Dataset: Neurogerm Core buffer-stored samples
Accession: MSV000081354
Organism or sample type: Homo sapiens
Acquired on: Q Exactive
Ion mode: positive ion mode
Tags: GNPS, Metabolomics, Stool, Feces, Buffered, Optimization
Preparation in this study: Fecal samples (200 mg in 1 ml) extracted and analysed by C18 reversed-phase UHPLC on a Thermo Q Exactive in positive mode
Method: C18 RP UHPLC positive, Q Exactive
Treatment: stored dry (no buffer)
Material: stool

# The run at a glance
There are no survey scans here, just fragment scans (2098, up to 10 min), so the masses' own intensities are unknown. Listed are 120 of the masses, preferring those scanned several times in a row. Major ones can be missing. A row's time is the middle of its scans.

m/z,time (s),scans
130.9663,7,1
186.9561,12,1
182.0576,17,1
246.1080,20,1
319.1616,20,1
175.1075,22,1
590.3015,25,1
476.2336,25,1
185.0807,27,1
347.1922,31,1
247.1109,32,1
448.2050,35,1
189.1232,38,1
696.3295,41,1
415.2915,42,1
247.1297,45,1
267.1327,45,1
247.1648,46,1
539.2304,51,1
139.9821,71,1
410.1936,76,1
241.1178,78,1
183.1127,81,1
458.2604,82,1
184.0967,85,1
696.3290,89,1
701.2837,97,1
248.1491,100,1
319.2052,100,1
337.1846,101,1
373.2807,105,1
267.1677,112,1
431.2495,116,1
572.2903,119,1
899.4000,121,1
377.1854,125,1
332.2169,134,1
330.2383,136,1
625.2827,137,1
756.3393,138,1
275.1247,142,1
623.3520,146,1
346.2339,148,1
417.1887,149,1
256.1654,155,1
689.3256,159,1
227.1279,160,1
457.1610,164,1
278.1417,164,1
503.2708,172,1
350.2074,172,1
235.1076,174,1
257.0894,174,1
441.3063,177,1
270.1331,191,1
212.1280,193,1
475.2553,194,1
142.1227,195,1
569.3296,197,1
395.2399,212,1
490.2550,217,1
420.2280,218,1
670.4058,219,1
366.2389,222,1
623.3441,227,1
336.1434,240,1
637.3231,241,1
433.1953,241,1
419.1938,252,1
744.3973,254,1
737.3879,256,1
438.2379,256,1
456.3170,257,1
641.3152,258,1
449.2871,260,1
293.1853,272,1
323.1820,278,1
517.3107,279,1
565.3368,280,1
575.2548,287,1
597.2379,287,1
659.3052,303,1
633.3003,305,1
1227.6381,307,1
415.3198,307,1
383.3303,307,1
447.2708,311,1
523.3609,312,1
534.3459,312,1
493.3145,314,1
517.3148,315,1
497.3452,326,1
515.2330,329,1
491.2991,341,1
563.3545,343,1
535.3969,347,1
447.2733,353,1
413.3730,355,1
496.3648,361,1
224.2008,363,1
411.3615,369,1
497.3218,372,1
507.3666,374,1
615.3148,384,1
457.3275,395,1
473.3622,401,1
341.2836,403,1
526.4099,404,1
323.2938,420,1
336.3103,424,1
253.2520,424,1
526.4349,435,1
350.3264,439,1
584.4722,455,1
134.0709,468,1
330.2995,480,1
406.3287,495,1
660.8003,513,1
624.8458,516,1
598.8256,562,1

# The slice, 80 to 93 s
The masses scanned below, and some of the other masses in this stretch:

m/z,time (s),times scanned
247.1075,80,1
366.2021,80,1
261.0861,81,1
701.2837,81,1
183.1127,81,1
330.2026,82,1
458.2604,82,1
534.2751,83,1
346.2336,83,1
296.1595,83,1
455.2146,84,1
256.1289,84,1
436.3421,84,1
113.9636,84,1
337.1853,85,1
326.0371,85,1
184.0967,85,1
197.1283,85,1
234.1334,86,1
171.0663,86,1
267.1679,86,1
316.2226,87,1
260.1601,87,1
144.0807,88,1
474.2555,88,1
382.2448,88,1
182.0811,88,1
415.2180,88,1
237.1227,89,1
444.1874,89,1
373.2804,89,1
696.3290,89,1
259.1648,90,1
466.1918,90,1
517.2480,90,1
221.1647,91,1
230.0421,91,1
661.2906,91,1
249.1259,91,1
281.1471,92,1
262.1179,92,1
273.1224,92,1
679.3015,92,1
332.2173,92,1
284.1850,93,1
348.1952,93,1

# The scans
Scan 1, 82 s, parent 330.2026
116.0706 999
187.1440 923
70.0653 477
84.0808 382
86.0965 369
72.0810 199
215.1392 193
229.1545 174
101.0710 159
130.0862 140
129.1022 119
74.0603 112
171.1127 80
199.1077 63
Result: Ion C15H28N3O5+, likely [M+H]+ of C15H27N3O5; structure open. Estimated probability 0.97. Class: Carboxylic acids and derivatives.
Peak formulas, by exact mass:
  70.0653 C4H8N+
  72.0810 C4H10N+
  74.0603 C3H8NO+
  84.0808 C5H10N+
  86.0965 C5H12N+
  101.0710 C4H9N2O+
  116.0706 C5H10NO2+
  129.1022 C6H13N2O+
  130.0862 C6H12NO2+
  171.1127 C8H15N2O2+
  187.1440 C9H19N2O2+
  199.1077 C9H15N2O3+
  215.1392 C10H19N2O3+
  229.1545 C11H21N2O3+
Ranked candidates for C15H27N3O5 [M+H]+:
  0.17 Thr-Ile-Pro, CCC(C)C(NC(=O)C(N)C(C)O)C(=O)N1CCCC1C(=O)O
  0.09 Thr-Leu-Pro, CC(C)CC(NC(=O)C(N)C(C)O)C(=O)N1CCCC1C(=O)O
  0.74 other

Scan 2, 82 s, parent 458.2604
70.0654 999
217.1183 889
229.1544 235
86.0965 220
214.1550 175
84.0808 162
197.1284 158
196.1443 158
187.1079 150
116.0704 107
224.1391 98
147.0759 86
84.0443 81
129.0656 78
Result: The ion is C20H36N5O7+. Estimated probability 1.00. Class: Polypeptides.
Peak formulas, by exact mass:
  70.0654 C4H8N+
  84.0443 C4H6NO+
  84.0808 C5H10N+
  86.0965 C5H12N+
  116.0704 C5H10NO2+
  129.0656 C5H9N2O2+
  147.0759 C5H11N2O3+
  187.1079 C8H15N2O3+
  196.1443 C10H18N3O+
  197.1284 C10H17N2O2+
  214.1550 C10H20N3O2+
  217.1183 C9H17N2O4+
  224.1391 C11H18N3O2+
  229.1544 C11H21N2O3+

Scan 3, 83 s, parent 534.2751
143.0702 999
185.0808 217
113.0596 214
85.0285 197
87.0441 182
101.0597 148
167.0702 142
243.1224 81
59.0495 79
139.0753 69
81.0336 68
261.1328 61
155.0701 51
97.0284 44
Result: Best ion formula, uncertain: C21H44NO14+. Estimated probability 0.66.
Peak formulas, by exact mass:
  59.0495 C3H7O+
  81.0336 C5H5O+
  85.0285 C4H5O2+
  87.0441 C4H7O2+
  97.0284 C5H5O2+
  101.0597 C5H9O2+
  113.0596 C6H9O2+
  139.0753 C8H11O2+
  143.0702 C7H11O3+
  155.0701 C8H11O3+
  167.0702 C9H11O3+
  185.0808 C9H13O4+
  243.1224 C12H19O5+
  261.1328 C12H21O6+

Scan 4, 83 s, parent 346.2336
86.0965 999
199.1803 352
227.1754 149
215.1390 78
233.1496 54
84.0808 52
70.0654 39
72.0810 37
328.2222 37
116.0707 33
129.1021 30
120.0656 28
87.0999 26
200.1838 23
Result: [M+H]+ of C16H31N3O5; a weak lead is Leu-Leu-Thr, CC(C)CC(N)C(=O)NC(CC(C)C)C(=O)NC(C(=O)O)C(C)O or something close to it. Estimated probability 0.51. Class: Polypeptides.
Peak formulas, by exact mass:
  84.0808 C5H10N+
  86.0965 C5H12N+
  199.1803 C11H23N2O+
  215.1390 C10H19N2O3+
  227.1754 C12H23N2O2+
  233.1496 C10H21N2O4+

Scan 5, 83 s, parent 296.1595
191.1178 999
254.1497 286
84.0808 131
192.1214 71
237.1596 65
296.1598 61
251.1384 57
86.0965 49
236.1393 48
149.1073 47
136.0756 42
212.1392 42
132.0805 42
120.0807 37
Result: Best ion formula, uncertain: C14H22N3O4+. Estimated probability 0.66.
Peak formulas, by exact mass:
  84.0808 C5H10N+
  86.0965 C5H12N+
  132.0805 C9H10N+
  136.0756 C8H10NO+
  149.1073 C9H13N2+
  191.1178 C11H15N2O+
  212.1392 C10H18N3O2+ (loss of C4H4O2)
  236.1393 C12H18N3O2+ (loss of C2H4O2)
  237.1596 C13H21N2O2+ (loss of CHNO2)
  251.1384 C13H19N2O3+ (loss of CH3NO)
  254.1497 C12H20N3O3+ (loss of C2H2O)
  296.1598 precursor
Ranked candidates for C14H18N2O4 [M+NH4]+:
  0.15 2-(2-acetamidopropanoylamino)-3-phenylpropanoic acid, CC(=O)NC(C)C(=O)NC(Cc1ccccc1)C(=O)O
  0.85 other

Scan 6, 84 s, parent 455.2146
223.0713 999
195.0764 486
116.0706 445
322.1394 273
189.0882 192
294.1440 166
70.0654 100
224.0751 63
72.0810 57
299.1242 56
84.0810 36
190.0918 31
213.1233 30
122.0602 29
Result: By mass alone: 116.0706 C5H10NO2+, 72.0810 C4H10N+, 70.0654 C4H8N+.

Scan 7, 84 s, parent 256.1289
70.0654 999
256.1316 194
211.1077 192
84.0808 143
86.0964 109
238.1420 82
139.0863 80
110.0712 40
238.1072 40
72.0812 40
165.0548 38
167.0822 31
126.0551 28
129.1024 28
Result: The ion is C11H18N3O4+. Estimated probability 0.90.
Peak formulas, by exact mass:
  70.0654 C4H8N+
  84.0808 C5H10N+
  86.0964 C5H12N+
  110.0712 C5H8N3+
  139.0863 C7H11N2O+
  211.1077 C10H15N2O3+ (loss of CH3NO)
  256.1316 precursor

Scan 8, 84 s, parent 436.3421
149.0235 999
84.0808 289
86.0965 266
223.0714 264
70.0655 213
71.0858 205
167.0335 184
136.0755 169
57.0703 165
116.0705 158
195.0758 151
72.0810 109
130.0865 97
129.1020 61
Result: The ion is C26H46NO4+. Estimated probability 0.99. Class: Benzene and substituted derivatives.
Peak formulas, by exact mass:
  57.0703 C4H9+
  71.0858 C5H11+
  149.0235 C8H5O3+
  167.0335 C8H7O4+

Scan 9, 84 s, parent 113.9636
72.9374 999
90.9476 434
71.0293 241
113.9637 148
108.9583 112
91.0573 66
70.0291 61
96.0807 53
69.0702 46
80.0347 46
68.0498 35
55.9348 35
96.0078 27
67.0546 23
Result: Probably not a sample metabolite as such: iron adduct ion, FeC2H4NO+. Estimated probability 0.97.

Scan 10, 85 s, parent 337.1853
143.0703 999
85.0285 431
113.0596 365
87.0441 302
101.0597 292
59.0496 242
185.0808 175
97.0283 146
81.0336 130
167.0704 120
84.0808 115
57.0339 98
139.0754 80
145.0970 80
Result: By mass alone: 145.0970 C6H13N2O2+, 87.0441 C4H7O2+, 85.0285 C4H5O2+, 84.0808 C5H10N+, 59.0496 C3H7O+, 57.0339 C3H5O+.

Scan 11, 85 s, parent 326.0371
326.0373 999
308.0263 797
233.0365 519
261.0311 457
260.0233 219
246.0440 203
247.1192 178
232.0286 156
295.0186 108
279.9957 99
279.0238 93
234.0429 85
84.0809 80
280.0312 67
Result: Likely Urothion, CSc1c(C(O)CO)sc2nc3nc(N)[nH]c(=O)c3nc12 (C11H11N5O3S2, [M+H]+). Estimated probability 0.77. Class: Pteridines and derivatives.
Peak formulas, by exact mass:
  232.0286 C9H6N5OS+ (loss of C2H6O2S)
  234.0429 C9H8N5OS+ (loss of C2H4O2S)
  246.0440 C10H8N5OS+ (loss of CH4O2S)
  260.0233 C10H6N5O2S+
  261.0311 C10H7N5O2S+•
  279.0238 C10H9N5OS2+•
  279.9957 C9H6N5O2S2+ (loss of C2H6O)
  280.0312 C10H10N5OS2+ (loss of CH2O2)
  295.0186 C10H9N5O2S2+•
  308.0263 C11H10N5O2S2+ (loss of H2O)
  326.0373 precursor
Ranked candidates for C11H11N5O3S2 [M+H]+:
  0.77 Urothion, CSc1c(C(O)CO)sc2nc3nc(N)[nH]c(=O)c3nc12
  0.23 other

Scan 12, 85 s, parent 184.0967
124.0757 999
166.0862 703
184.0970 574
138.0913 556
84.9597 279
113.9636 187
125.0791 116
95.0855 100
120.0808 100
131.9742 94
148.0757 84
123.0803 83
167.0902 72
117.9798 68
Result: Ion C9H14NO3+, likely [M+H]+ of C9H13NO3; structure open. Estimated probability 0.87.
Peak formulas, by exact mass:
  95.0855 C7H11+ (loss of C2H3NO3)
  120.0808 C8H10N+ (loss of CH2O2 + H2O)
  123.0803 C8H11O+ (loss of CH3NO2)
  124.0757 C7H10NO+ (loss of C2H4O2)
  138.0913 C8H12NO+ (loss of CH2O2)
  148.0757 C9H10NO+ (loss of 2 H2O)
  166.0862 C9H12NO2+ (loss of H2O)
  184.0970 precursor
Ranked candidates for C9H13NO3 [M+H]+:
  0.07 CC1(C)OC(=O)C2C(=O)NCCC21
  0.04 O=C(O)CC12CCCN1C(=O)CC2 (in silico)
  0.89 other

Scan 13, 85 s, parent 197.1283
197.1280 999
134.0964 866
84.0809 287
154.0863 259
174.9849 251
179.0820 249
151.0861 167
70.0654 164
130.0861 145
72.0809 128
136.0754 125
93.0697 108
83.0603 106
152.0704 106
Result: The ion is C10H17N2O2+. Estimated probability 0.99.
Peak formulas, by exact mass:
  70.0654 C4H8N+
  72.0809 C4H10N+
  83.0603 C4H7N2+
  84.0809 C5H10N+
  93.0697 C7H9+
  130.0861 C6H12NO2+ (loss of C4H5N)
  134.0964 C9H12N+ (loss of CH5NO2)
  136.0754 C8H10NO+ (loss of C2H7NO)
  151.0861 C8H11N2O+ (loss of C2H6O)
  152.0704 C8H10NO2+ (loss of C2H7N)
  154.0863 C8H12NO2+ (loss of C2H5N)
  197.1280 precursor

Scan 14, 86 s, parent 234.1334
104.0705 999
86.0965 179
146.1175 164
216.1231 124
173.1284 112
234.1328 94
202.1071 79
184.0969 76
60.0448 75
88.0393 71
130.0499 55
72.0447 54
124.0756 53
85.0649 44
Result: Tentatively Methyl pantothenate, COC(=O)CCNC(=O)C(O)C(C)(C)CO (C10H19NO5, [M+H]+). Estimated probability 0.63. Class: Carboxylic acids and derivatives.
Peak formulas, by exact mass:
  60.0448 C2H6NO+
  72.0447 C3H6NO+
  85.0649 C5H9O+
  86.0965 C5H12N+
  88.0393 C3H6NO2+
  104.0705 C4H10NO2+
  124.0756 C7H10NO+
  130.0499 C5H8NO3+
  146.1175 C7H16NO2+ (loss of C3H4O3)
  184.0969 C9H14NO3+
  202.1071 C9H16NO4+ (loss of CH4O)
  216.1231 C10H18NO4+ (loss of H2O)
  234.1328 precursor
Ranked candidates for C10H19NO5 [M+H]+:
  0.63 Methyl pantothenate, COC(=O)CCNC(=O)C(O)C(C)(C)CO
  0.37 other

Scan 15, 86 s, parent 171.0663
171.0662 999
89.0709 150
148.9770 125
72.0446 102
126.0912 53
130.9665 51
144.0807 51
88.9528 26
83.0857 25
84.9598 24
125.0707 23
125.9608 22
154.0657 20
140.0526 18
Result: Best ion formula, uncertain: C8H11O4+.

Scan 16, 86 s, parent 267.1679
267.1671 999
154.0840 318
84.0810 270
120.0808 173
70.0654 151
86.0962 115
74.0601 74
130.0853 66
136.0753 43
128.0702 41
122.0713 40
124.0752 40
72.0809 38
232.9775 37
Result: Ion C12H24N2NaO3+, likely [M+Na]+ of C12H24N2O3; structure open. Estimated probability 0.91. Class: Carboxylic acids and derivatives.
Peak formulas, by exact mass:
  70.0654 C4H8N+
  72.0809 C4H10N+
  74.0601 C3H8NO+
  84.0810 C5H10N+
  86.0962 C5H12N+
  120.0808 C8H10N+
  124.0752 C7H10NO+
  128.0702 C6H10NO2+
  130.0853 C6H12NO2+
  136.0753 C8H10NO+
  154.0840 C6H13NNaO2+
  267.1671 precursor
Ranked candidates for C12H24N2O3 [M+Na]+:
  0.06 Isoleucylisoleucine, CCC(C)C(N)C(=O)NC(C(=O)O)C(C)CC
  0.04 H-Ile-Leu-OH, CCC(C)C(N)C(=O)NC(CC(C)C)C(=O)O
  0.04 Leucylleucine, CC(C)CC(N)C(=O)NC(CC(C)C)C(=O)O
  0.86 other

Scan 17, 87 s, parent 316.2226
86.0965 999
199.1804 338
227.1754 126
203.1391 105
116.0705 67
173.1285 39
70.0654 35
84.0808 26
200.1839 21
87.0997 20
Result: Ion C15H30N3O4+, likely [M+H]+ of C15H29N3O4; structure open. Estimated probability 0.99. Class: Polypeptides.
Peak formulas, by exact mass:
  86.0965 C5H12N+
  116.0705 C5H10NO2+
  199.1804 C11H23N2O+
  203.1391 C9H19N2O3+
  227.1754 C12H23N2O2+ (loss of C3H7NO2)
Ranked candidates for C15H29N3O4 [M+H]+:
  0.07 Ile-Ile-Ala, CCC(C)C(N)C(=O)NC(C(=O)NC(C)C(=O)O)C(C)CC
  0.06 Leu-Leu-Ala, CC(C)CC(N)C(=O)NC(CC(C)C)C(=O)NC(C)C(=O)O
  0.06 Ile-Leu-Ala, CCC(C)C(N)C(=O)NC(CC(C)C)C(=O)NC(C)C(=O)O
  0.05 Leu-Ile-Ala, CCC(C)C(NC(=O)C(N)CC(C)C)C(=O)NC(C)C(=O)O
  0.76 other

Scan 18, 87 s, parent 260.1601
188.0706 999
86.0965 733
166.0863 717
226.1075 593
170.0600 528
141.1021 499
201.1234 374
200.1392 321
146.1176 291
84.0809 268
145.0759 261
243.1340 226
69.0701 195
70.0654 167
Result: Best ion formula, uncertain: C11H22N3O4+. Estimated probability 0.50.
Peak formulas, by exact mass:
  69.0701 C5H9+
  70.0654 C4H8N+
  84.0809 C5H10N+
  86.0965 C5H12N+
  141.1021 C7H13N2O+
  145.0759 C9H9N2+
  146.1176 C7H16NO2+
  166.0863 C9H12NO2+
  200.1392 C9H18N3O2+ (loss of C2H4O2)
  201.1234 C9H17N2O3+ (loss of C2H5NO)
  243.1340 C11H19N2O4+ (loss of NH3)

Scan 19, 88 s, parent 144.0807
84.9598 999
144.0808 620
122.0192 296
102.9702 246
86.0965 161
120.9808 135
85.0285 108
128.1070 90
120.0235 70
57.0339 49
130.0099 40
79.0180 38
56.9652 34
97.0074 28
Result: Best ion formula, uncertain: C10H10N+. Some main peaks are unassigned, so the spectrum may be mixed.

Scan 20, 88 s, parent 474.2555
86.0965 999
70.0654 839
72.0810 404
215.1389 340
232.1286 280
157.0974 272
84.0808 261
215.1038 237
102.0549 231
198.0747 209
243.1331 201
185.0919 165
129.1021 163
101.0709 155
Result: Ion C20H36N5O8+, likely [M+H]+ of C20H35N5O8; structure open. This scan alone may not settle the call. Estimated probability 0.74.
Peak formulas, by exact mass:
  70.0654 C4H8N+
  72.0810 C4H10N+
  84.0808 C5H10N+
  86.0965 C5H12N+
  101.0709 C4H9N2O+
  102.0549 C4H8NO2+
  129.1021 C6H13N2O+
  157.0974 C7H13N2O2+
  185.0919 C8H13N2O3+
  198.0747 C7H10N4O3+•
  215.1038 C9H15N2O4+
  215.1389 C10H19N2O3+
  232.1286 C9H18N3O4+
  243.1331 C11H19N2O4+

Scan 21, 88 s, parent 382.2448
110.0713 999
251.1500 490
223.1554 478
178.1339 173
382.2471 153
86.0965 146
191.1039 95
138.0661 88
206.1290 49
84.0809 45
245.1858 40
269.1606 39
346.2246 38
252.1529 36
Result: Ion C18H32N5O4+, likely [M+H]+ of C18H31N5O4; structure open. Estimated probability 0.99. Class: Polypeptides.
Peak formulas, by exact mass:
  84.0809 C5H10N+
  86.0965 C5H12N+
  110.0713 C5H8N3+
  138.0661 C6H8N3O+
  178.1339 C10H16N3+
  206.1290 C11H16N3O+
  223.1554 C11H19N4O+
  251.1500 C12H19N4O2+
  382.2471 precursor
Ranked candidates for C18H31N5O4 [M+H]+:
  0.16 CC(C)CC(NC(=O)C(CC(C)C)NC(=O)C(N)Cc1cnc[nH]1)C(=O)O
  0.08 CCC(C)C(NC(=O)C(CC(C)C)NC(=O)C(N)Cc1cnc[nH]1)C(=O)O
  0.08 CCC(C)C(NC(=O)C(NC(=O)C(N)Cc1cnc[nH]1)C(C)CC)C(=O)O
  0.06 CCC(C)C(NC(=O)C(N)Cc1cnc[nH]1)C(=O)NC(CC(C)C)C(=O)O
  0.62 other

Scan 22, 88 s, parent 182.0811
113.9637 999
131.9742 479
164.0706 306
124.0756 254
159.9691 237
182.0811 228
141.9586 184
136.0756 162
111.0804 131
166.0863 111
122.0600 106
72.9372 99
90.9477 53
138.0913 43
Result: Best ion formula, uncertain: C9H12NO3+. Some main peaks are unassigned, so the spectrum may be mixed.

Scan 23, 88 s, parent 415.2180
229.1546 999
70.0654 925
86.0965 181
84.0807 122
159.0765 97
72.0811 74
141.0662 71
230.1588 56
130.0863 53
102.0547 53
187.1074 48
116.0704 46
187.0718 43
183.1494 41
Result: Ion C18H31N4O7+, likely [M+H]+ of C18H30N4O7; structure open. Estimated probability 1.00.
Peak formulas, by exact mass:
  70.0654 C4H8N+
  72.0811 C4H10N+
  84.0807 C5H10N+
  86.0965 C5H12N+
  102.0547 C4H8NO2+
  116.0704 C5H10NO2+
  130.0863 C6H12NO2+
  141.0662 C6H9N2O2+
  159.0765 C6H11N2O3+
  183.1494 C10H19N2O+
  187.0718 C7H11N2O4+
  187.1074 C8H15N2O3+
  229.1546 C11H21N2O3+

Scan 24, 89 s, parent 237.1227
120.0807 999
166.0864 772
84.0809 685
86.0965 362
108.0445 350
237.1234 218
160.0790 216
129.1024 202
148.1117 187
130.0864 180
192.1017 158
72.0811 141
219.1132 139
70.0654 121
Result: The ion is C12H17N2O3+. Estimated probability 1.00.
Peak formulas, by exact mass:
  70.0654 C4H8N+
  72.0811 C4H10N+
  84.0809 C5H10N+
  86.0965 C5H12N+
  108.0445 C6H6NO+
  120.0807 C8H10N+
  129.1024 C6H13N2O+
  130.0864 C6H12NO2+
  148.1117 C10H14N+ (loss of C2H3NO3)
  166.0864 C9H12NO2+ (loss of C3H5NO)
  192.1017 C11H14NO2+ (loss of CH3NO)
  219.1132 C12H15N2O2+ (loss of H2O)
  237.1234 precursor

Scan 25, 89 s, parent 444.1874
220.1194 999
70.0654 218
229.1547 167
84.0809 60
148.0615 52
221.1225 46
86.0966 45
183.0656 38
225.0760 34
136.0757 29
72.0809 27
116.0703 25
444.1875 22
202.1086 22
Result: By mass alone: 84.0809 C5H10N+, 70.0654 C4H8N+. Often a marker: 70.0654 (proline immonium); isomers are possible.

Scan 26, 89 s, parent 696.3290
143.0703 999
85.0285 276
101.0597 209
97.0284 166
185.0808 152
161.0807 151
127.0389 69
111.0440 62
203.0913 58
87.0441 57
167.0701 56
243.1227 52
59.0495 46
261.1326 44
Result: Best ion formula, uncertain: C27H54NO19+. Estimated probability 0.67.
Peak formulas, by exact mass:
  59.0495 C3H7O+
  85.0285 C4H5O2+
  87.0441 C4H7O2+
  97.0284 C5H5O2+
  101.0597 C5H9O2+
  111.0440 C6H7O2+
  127.0389 C6H7O3+
  143.0703 C7H11O3+
  161.0807 C7H13O4+
  167.0701 C9H11O3+
  185.0808 C9H13O4+
  203.0913 C9H15O5+
  243.1227 C12H19O5+
  261.1326 C12H21O6+

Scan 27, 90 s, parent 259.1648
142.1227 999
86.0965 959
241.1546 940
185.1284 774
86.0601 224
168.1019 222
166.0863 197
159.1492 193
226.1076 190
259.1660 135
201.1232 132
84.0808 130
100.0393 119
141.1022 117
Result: Ion C12H23N2O4+, likely [M+H]+ of C12H22N2O4; structure open. Estimated probability 0.96. Class: Carboxylic acids and derivatives.
Peak formulas, by exact mass:
  84.0808 C5H10N+
  86.0601 C4H8NO+
  86.0965 C5H12N+
  100.0393 C4H6NO2+
  141.1022 C7H13N2O+
  142.1227 C8H16NO+
  159.1492 C8H19N2O+
  166.0863 C9H12NO2+
  168.1019 C9H14NO2+ (loss of C3H9NO2)
  185.1284 C9H17N2O2+ (loss of C3H6O2)
  201.1232 C9H17N2O3+ (loss of C3H6O)
  241.1546 C12H21N2O3+ (loss of H2O)
  259.1660 precursor
Ranked candidates for C12H22N2O4 [M+H]+:
  0.18 CCC(=O)NCCCCCNC(=O)CCC(=O)O (in silico)
  0.82 other

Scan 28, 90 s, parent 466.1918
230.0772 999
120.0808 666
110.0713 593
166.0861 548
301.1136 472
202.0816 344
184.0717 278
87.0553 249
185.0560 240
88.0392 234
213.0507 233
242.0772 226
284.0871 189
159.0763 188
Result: Ion C20H28N5O8+, likely [M+H]+ of C20H27N5O8; structure open. Estimated probability 0.99. Class: Polypeptides.
Peak formulas, by exact mass:
  87.0553 C3H7N2O+
  88.0392 C3H6NO2+
  110.0713 C5H8N3+
  120.0808 C8H10N+
  159.0763 C6H11N2O3+
  166.0861 C9H12NO2+
  184.0717 C7H10N3O3+
  185.0560 C7H9N2O4+
  202.0816 C7H12N3O4+
  213.0507 C8H9N2O5+
  230.0772 C8H12N3O5+
  242.0772 C9H12N3O5+
  284.0871 C11H14N3O6+
  301.1136 C11H17N4O6+
Ranked candidates for C20H27N5O8 [M+H]+:
  0.08 CC(NC(=O)C(CC(=O)O)NC(=O)C(N)CC(N)=O)C(=O)NC(Cc1ccccc1)C(=O)O (in silico)
  0.03 CC(NC(=O)C(CC(N)=O)NC(=O)C(N)CC(=O)O)C(=O)NC(Cc1ccccc1)C(=O)O (in silico)
  0.89 other

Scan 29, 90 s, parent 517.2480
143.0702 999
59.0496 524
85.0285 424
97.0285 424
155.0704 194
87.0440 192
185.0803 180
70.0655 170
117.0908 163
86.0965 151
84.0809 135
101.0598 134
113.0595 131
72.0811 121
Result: Formula candidates: C34H33N2O3+ 0.08. By mass alone: 87.0440 C4H7O2+, 86.0965 C5H12N+, 85.0285 C4H5O2+, 84.0809 C5H10N+, 72.0811 C4H10N+, 70.0655 C4H8N+, 59.0496 C3H7O+. Often a marker: 86.0965 (leucine or isoleucine immonium), 70.0655 (proline immonium); isomers are possible.

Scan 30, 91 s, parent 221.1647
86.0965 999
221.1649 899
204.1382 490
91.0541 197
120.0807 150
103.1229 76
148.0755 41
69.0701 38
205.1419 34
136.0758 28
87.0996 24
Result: Ion C13H21N2O+, likely [M+H]+ of C13H20N2O; structure open. Estimated probability 0.99. Class: Benzene and substituted derivatives.
Peak formulas, by exact mass:
  86.0965 C5H12N+
  91.0541 C7H7+
  103.1229 C5H15N2+
  120.0807 C8H10N+
  148.0755 C9H10NO+ (loss of C4H11N)
  204.1382 C13H18NO+ (loss of NH3)
  221.1649 precursor
Ranked candidates for C13H20N2O [M+H]+:
  0.23 N-(5-aminopentyl)-2-phenylacetamide, NCCCCCNC(=O)Cc1ccccc1 (in silico)
  0.77 other

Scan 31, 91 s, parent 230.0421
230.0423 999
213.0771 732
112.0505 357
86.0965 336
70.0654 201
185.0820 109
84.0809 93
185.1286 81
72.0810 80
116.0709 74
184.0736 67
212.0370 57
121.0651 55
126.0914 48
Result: The ion is C10H9NNaO4+. This ion alone may not settle the call.

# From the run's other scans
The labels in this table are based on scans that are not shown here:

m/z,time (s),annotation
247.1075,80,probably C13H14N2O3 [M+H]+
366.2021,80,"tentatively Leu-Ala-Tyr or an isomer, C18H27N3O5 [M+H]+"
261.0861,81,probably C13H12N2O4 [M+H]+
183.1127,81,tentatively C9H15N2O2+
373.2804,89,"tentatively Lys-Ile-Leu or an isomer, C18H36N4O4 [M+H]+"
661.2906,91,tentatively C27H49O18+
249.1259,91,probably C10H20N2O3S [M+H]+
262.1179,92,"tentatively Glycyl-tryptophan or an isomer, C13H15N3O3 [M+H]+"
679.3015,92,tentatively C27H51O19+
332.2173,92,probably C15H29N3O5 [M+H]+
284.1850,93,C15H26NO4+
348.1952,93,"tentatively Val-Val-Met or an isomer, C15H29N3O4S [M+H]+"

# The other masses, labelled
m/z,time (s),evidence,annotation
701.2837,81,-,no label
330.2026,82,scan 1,probably C15H27N3O5 [M+H]+
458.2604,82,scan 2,C20H36N5O7+
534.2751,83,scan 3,tentatively C21H44NO14+
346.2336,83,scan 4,"tentatively Leu-Leu-Thr or an isomer, C16H31N3O5 [M+H]+"
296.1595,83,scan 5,tentatively C14H22N3O4+
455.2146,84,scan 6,no label
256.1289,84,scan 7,C11H18N3O4+
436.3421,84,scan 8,C26H46NO4+
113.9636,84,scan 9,probably an iron adduct ion
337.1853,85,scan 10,no label
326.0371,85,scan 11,"likely Urothion, C11H11N5O3S2 [M+H]+"
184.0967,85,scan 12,probably C9H13NO3 [M+H]+
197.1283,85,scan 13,C10H17N2O2+
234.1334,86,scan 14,"tentatively Methyl pantothenate, C10H19NO5 [M+H]+"
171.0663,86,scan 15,tentatively C8H11O4+
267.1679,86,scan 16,probably C12H24N2O3 [M+Na]+
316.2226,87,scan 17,probably C15H29N3O4 [M+H]+
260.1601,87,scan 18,tentatively C11H22N3O4+
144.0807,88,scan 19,tentatively C10H10N+ (the spectrum may be mixed)
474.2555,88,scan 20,probably C20H35N5O8 [M+H]+
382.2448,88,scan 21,probably C18H31N5O4 [M+H]+
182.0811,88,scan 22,tentatively C9H12NO3+ (the spectrum may be mixed)
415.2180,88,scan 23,probably C18H30N4O7 [M+H]+
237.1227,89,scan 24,C12H17N2O3+
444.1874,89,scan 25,no label
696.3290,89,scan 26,tentatively C27H54NO19+
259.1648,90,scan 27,probably C12H22N2O4 [M+H]+
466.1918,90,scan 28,probably C20H27N5O8 [M+H]+
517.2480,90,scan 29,no label
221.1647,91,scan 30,probably C13H20N2O [M+H]+
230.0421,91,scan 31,probably C10H9NNaO4+
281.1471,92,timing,probably [M+Na]+ of the molecule that gives 259.1648 (C12H22N2O4)
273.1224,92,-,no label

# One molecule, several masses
- At 90 s, 2 masses probably come from one molecule, C12H22N2O4: 259.1648 [M+H]+ and 281.1471 [M+Na]+.